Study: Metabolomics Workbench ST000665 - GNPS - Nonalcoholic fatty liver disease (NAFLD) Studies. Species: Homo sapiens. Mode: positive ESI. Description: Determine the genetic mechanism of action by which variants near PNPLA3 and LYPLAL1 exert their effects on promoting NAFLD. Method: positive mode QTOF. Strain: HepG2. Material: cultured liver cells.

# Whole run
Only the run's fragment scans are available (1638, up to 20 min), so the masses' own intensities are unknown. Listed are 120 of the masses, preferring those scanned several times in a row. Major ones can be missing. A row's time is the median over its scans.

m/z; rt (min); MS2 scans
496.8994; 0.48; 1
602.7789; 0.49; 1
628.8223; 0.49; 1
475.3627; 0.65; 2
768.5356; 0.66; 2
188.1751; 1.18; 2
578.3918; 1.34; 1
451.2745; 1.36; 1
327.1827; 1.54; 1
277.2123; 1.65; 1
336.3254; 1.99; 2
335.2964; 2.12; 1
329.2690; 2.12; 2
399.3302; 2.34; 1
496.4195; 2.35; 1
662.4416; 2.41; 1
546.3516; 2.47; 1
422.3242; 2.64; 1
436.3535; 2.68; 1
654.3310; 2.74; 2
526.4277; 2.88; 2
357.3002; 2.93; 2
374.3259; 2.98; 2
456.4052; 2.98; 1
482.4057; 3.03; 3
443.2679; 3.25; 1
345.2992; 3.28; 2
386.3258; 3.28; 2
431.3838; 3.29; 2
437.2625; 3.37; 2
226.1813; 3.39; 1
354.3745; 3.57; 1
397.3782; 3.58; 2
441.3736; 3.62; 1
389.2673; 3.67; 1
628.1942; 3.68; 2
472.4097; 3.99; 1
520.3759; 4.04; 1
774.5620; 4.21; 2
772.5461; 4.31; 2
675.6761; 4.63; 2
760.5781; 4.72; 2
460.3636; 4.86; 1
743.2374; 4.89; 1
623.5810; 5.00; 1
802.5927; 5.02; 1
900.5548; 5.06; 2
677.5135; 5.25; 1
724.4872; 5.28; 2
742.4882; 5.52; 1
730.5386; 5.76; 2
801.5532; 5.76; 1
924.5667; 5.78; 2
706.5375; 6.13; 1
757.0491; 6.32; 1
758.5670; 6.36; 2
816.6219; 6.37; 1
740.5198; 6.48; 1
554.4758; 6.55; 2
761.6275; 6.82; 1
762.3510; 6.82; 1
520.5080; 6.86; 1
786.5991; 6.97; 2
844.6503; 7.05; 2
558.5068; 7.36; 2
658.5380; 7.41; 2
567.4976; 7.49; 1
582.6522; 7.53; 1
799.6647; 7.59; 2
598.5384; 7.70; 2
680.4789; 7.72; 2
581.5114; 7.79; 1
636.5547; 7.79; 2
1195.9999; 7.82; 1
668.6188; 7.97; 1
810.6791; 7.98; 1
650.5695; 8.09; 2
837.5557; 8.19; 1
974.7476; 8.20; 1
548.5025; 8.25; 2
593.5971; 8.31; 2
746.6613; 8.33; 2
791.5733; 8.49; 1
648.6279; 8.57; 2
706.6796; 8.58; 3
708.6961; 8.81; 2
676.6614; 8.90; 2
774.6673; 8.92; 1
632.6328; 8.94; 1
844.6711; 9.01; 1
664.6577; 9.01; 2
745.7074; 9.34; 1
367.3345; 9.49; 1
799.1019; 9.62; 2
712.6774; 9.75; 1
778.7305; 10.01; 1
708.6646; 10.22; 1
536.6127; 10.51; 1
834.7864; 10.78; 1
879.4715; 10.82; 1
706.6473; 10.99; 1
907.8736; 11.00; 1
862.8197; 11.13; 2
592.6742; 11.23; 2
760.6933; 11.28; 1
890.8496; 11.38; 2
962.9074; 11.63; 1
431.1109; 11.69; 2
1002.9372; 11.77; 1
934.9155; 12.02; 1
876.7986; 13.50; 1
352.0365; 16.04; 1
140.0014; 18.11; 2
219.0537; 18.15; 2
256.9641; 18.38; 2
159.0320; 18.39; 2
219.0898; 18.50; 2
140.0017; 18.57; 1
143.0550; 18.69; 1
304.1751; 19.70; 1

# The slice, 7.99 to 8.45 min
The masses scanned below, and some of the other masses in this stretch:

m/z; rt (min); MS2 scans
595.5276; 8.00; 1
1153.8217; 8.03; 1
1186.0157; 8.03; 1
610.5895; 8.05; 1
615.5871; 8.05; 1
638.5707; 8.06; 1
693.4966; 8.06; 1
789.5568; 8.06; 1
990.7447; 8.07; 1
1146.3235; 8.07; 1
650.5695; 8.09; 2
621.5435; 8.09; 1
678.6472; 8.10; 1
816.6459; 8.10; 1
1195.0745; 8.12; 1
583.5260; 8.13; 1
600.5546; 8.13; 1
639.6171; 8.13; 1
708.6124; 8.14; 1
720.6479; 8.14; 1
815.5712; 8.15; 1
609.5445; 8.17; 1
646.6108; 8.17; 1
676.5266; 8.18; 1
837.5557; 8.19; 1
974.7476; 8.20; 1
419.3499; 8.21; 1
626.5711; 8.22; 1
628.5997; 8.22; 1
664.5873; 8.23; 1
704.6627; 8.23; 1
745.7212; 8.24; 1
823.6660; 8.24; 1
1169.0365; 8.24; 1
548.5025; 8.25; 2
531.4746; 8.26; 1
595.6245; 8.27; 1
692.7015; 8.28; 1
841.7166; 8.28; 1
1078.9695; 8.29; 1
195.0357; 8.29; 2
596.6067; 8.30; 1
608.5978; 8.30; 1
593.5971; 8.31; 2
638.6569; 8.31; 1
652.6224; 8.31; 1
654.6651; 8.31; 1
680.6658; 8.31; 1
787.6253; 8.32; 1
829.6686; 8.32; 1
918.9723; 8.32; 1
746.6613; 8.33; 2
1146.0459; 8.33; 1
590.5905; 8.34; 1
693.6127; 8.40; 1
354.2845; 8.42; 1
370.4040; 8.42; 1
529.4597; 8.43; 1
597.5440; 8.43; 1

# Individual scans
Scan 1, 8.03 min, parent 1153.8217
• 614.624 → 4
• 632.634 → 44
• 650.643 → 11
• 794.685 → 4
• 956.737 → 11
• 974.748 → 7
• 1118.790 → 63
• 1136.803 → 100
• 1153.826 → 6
C60H117N2O18+; most likely C60H113NO18 as [M+NH4]+. No structure assigned. (p = 0.98). Class: Sphingolipids.
Structure candidates for C60H113NO18 [M+NH4]+, most likely first:
- 0.18 CCCCCCCCCCCCCC=CC(O)C(COC1OC(CO)C(O)C(OC2OC(CO)C(O)C(O)C2O)C1OC1OC(CO)C(O)C(O)C1O)NC(=O)CCCCCCCCCCCCCCCCCCCCCCC
- 0.13 iGb3Cer d18:0/24:1, CCCCCCCCC=CCCCCCCCCCCCCCC(=O)NC(COC1OC(CO)C(OC2OC(CO)C(O)C(OC3OC(CO)C(O)C(O)C3O)C2O)C(O)C1O)C(O)CCCCCCCCCCCCCCC
- 0.11 CCCCCCCCCCCCCC=CC(O)C(COC1OC(CO)C(OC2OC(CO)C(OC3OC(CO)C(O)C(O)C3O)C(O)C2O)C(O)C1O)NC(=O)CCCCCCCCCCCCCCCCCCCCCCC
- 0.07 CCCCCCCCCCCCCCCCCCCCCCCCCCCCCCCCCC=CC(O)C(COC1OC(CO)C(OC2OC(CO)C(OC3OC(CO)C(O)C(O)C3O)C(O)C2O)C(O)C1O)NC(=O)CCC
- 0.05 CCCCCCCCCCCCCC=CC(O)C(COC1OC(COC2OC(CO)C(OC3OC(CO)C(O)C(O)C3O)C(O)C2O)C(O)C(O)C1O)NC(=O)CCCCCCCCCCCCCCCCCCCCCCC
- 0.46 none of these

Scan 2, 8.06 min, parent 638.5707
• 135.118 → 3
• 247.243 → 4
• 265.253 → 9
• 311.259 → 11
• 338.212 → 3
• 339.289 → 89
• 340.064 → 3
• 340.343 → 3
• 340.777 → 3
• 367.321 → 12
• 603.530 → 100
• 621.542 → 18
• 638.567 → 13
[M+NH4]+ of DG 18:1_18:1, C39H72O5 (rule-based lipid annotation).

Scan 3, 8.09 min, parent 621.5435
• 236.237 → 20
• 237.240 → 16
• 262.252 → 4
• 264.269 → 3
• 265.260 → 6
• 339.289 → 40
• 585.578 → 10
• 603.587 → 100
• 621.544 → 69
Elutes with scan 2, and the two masses fit one molecule, C39H72O5, as [M+NH4]+ there and [M+H]+ here. That would make the ion C39H73O5+.

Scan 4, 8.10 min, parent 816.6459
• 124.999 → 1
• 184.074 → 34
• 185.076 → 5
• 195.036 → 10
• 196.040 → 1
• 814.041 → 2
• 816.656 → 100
[M+H]+ of PC 38:1, C46H90NO8P (rule-based lipid annotation).

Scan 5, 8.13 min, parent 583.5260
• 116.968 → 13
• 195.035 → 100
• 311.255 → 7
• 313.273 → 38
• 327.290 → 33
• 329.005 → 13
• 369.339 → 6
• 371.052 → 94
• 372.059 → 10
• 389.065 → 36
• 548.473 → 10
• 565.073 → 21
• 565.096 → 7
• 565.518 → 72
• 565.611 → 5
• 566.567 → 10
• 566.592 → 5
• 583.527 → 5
Best ion formula, uncertain: C36H71O5+. Much of the strong signal is not assigned to this ion.

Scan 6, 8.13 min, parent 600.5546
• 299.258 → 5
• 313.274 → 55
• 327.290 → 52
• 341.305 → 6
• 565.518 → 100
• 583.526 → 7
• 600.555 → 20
Level 3: DG 16:0_17:0 | C36H70O5 | [M+NH4]+.

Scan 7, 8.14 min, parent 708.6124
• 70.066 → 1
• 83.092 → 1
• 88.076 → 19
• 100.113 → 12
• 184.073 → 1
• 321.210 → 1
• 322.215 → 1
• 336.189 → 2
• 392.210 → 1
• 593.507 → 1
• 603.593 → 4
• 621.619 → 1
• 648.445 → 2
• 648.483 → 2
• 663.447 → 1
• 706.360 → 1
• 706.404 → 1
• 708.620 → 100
Candidate ion formulas, none certain: C43H82NO6+ 0.53. Small ions: 100.113 C6H14N+, 88.076 C4H10NO+.

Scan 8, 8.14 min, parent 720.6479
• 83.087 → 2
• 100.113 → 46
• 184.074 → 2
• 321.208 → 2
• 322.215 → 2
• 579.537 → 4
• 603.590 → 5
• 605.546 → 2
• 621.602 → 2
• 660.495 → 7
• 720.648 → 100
Best ion formula, uncertain: C45H86NO5+. (p = 0.78).
Structure candidates for C45H85NO5 [M+H]+, most likely first:
- 0.25 CCCCCCCCC=CCCCCCCCC(=O)OCC(COCCN(CC)CC)OC(=O)CCCCCCCC=CCCCCCCCC
- 0.75 none of these

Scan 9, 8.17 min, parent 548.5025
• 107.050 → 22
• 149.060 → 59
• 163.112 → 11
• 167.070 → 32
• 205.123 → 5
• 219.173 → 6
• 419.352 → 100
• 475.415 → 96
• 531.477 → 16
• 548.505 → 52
The ion is C35H66NO3+. (p = 1.00) Class: Fatty Acyls.

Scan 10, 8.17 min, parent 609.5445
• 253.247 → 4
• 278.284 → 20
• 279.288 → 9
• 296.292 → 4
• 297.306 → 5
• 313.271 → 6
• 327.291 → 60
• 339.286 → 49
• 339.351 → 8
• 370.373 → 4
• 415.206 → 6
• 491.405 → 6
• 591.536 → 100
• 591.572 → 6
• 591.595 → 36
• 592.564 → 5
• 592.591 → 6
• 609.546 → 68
Best ion formula, uncertain: C38H73O5+. A better scan would help confirm this. (p = 0.66)

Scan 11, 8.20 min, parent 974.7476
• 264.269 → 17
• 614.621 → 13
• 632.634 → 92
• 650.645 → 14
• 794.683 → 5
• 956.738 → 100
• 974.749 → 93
C54H104NO13+; most likely C54H103NO13 as [M+H]+. No structure assigned. (p = 1.00)

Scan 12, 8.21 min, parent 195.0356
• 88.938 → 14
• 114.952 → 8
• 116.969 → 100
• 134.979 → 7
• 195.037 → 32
Reads as inorganic or metal-containing ion. (p = 0.80)

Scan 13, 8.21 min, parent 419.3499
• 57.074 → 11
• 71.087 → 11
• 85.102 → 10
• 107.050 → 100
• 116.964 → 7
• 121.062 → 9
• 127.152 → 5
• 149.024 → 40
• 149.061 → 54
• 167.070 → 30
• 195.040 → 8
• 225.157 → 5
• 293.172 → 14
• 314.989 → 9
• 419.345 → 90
Small ions: 107.050 C7H7O+, 85.102 C6H13+, 71.087 C5H11+.

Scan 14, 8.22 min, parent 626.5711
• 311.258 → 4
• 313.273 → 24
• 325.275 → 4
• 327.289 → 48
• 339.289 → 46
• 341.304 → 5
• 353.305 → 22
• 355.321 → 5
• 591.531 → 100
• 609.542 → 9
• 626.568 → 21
diacylglycerol; DG 35:1; C38H72O5; [M+NH4]+.

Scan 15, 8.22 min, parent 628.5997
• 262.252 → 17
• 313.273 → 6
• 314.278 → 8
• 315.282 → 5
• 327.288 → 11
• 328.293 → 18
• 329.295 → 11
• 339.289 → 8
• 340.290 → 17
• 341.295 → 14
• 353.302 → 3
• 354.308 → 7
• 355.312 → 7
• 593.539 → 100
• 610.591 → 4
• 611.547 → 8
The ion is C42H78NO2+. This ion alone may not settle the call. Much of the strong signal is not assigned to this ion.

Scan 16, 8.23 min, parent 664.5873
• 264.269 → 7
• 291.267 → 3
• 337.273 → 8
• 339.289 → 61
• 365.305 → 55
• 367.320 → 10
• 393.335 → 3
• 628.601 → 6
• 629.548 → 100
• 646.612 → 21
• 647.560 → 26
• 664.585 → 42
Lipid: DG 18:1_20:2 (C41H74O5, [M+NH4]+). Double-bond positions are not determined.

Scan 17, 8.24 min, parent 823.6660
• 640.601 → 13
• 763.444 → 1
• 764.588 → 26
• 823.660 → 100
Best ion formula, uncertain: C46H93N2NaO6P+. (p = 0.68)

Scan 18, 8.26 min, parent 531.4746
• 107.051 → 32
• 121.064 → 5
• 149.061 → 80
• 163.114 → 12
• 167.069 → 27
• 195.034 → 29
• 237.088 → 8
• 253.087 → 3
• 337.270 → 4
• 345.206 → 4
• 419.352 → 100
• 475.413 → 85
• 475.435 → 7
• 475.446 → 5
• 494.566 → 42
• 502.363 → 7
[M+H]+ of C35H62O3; probably Irganox 1076, CCCCCCCCCCCCCCCCCCOC(=O)CCc1cc(C(C)(C)C)c(O)c(C(C)(C)C)c1 or a near isomer. A better scan would help confirm this. (p = 0.73).
Structure candidates for C35H62O3 [M+H]+, most likely first:
- 0.39 Irganox 1076, CCCCCCCCCCCCCCCCCCOC(=O)CCc1cc(C(C)(C)C)c(O)c(C(C)(C)C)c1
- 0.06 octadecyl 3-(2,6-ditert-butyl-4-hydroxyphenyl)propanoate, CCCCCCCCCCCCCCCCCCOC(=O)CCc1c(C(C)(C)C)cc(O)cc1C(C)(C)C
- 0.55 none of these

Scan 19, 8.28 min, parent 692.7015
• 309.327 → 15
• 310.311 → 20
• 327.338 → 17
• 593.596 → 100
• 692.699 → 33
Candidate ion formulas, none certain: C44H90N3O2+ 0.11.

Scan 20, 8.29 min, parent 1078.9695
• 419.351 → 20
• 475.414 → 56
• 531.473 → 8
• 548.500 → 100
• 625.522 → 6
Comes out with scan 18, and the two masses fit one molecule, C35H62O3, as [M+H]+ there and [2M+NH4]+ here. The ion is then C70H128NO6+.

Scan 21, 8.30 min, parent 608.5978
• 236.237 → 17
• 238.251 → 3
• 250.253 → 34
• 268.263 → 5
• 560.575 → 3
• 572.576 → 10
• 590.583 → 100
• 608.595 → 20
The ion is C39H78NO3+.

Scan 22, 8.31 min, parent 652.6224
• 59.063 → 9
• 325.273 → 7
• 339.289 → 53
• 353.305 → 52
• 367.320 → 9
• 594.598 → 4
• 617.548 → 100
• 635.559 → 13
Best ion formula, uncertain: C41H82NO4+. This ion alone may not settle the call.

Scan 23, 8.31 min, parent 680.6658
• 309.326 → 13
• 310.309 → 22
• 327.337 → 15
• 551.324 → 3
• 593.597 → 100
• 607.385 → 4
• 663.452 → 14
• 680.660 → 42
Candidate ion formulas, none certain: C42H86N3O3+ 0.58. If right, neutral C42H85N3O3, [M+H]+.

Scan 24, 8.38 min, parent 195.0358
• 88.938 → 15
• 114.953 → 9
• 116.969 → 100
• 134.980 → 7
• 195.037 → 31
Reads as inorganic or metal-containing ion. (p = 0.80)

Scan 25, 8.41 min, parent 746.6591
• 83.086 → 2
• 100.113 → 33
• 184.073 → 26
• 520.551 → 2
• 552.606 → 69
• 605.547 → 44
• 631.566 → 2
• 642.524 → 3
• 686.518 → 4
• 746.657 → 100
Candidate ion formulas, none certain: C47H88NO5+ 0.11. Small ions: 100.113 C6H14N+.

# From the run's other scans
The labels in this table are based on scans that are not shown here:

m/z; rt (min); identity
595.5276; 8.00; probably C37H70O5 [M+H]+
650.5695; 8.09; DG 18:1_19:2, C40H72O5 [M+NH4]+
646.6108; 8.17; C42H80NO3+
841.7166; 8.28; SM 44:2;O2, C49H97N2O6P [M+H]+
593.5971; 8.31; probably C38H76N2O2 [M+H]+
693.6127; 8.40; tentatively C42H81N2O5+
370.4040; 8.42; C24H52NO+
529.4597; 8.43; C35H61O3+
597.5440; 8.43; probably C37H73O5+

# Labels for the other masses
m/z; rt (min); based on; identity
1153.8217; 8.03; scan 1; probably C60H113NO18 [M+NH4]+
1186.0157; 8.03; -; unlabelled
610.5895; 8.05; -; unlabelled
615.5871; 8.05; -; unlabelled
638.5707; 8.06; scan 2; DG 18:1_18:1, C39H72O5 [M+NH4]+
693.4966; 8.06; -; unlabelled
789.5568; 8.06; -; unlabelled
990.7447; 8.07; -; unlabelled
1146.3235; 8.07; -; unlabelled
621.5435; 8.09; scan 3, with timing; probably [M+H]+ of the molecule that gives 638.5707 (DG 18:1_18:1)
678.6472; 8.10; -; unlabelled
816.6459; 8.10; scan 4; PC 38:1, C46H90NO8P [M+H]+
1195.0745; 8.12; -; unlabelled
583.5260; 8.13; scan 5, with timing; probably [M+H]+ of the molecule that gives 600.5546 (DG 16:0_17:0)
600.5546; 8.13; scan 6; DG 16:0_17:0, C36H70O5 [M+NH4]+
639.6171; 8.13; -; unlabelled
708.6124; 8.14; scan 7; unlabelled
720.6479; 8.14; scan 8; tentatively C45H86NO5+
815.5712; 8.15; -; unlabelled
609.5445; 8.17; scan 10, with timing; probably [M+H]+ of the molecule that gives 626.5711 (DG 35:1)
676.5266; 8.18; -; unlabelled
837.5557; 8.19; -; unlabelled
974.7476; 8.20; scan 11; probably C54H103NO13 [M+H]+
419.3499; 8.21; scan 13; unlabelled
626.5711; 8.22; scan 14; DG 35:1, C38H72O5 [M+NH4]+
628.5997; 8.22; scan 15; probably C42H78NO2+ (the spectrum may be mixed)
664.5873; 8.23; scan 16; DG 18:1_20:2, C41H74O5 [M+NH4]+
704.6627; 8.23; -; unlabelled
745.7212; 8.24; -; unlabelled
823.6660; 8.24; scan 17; tentatively C46H93N2NaO6P+
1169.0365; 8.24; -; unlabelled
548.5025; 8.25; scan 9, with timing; probably [M+NH4]+ of the molecule that gives 531.4746 (likely Irganox 1076 or an isomer), usually a lab contaminant
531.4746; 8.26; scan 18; likely Irganox 1076 or an isomer, C35H62O3 [M+H]+, usually a lab contaminant
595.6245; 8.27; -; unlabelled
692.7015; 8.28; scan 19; unlabelled
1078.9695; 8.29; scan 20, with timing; probably [2M+NH4]+ of the molecule that gives 531.4746 (likely Irganox 1076 or an isomer), usually a lab contaminant
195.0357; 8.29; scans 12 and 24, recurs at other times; probably an inorganic or metal-containing ion (perhaps background, or a peak's tail)
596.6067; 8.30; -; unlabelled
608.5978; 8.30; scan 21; probably C39H78NO3+
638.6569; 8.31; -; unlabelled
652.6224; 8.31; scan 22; tentatively C41H82NO4+
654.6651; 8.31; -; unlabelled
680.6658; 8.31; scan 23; unlabelled
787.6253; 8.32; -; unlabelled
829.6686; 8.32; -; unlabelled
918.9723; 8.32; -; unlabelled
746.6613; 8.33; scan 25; unlabelled
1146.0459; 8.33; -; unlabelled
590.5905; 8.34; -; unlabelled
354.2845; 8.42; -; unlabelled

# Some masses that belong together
- At 8.06 min, 2 masses probably come from one molecule, DG 18:1_18:1 (C39H72O5): 638.5707 [M+NH4]+ and 621.5435 [M+H]+.
- At 8.13 min, 2 masses probably come from one molecule, DG 16:0_17:0 (C36H70O5): 600.5546 [M+NH4]+ and 583.5260 [M+H]+.
- At 8.22 min, 2 masses probably come from one molecule, DG 35:1 (C38H72O5): 626.5711 [M+NH4]+ and 609.5445 [M+H]+.
- At 8.26 min, 3 masses probably come from one molecule, likely Irganox 1076 or an isomer (C35H62O3), usually a lab contaminant: 531.4746 [M+H]+, 548.5025 [M+NH4]+ and 1078.9695 [2M+NH4]+.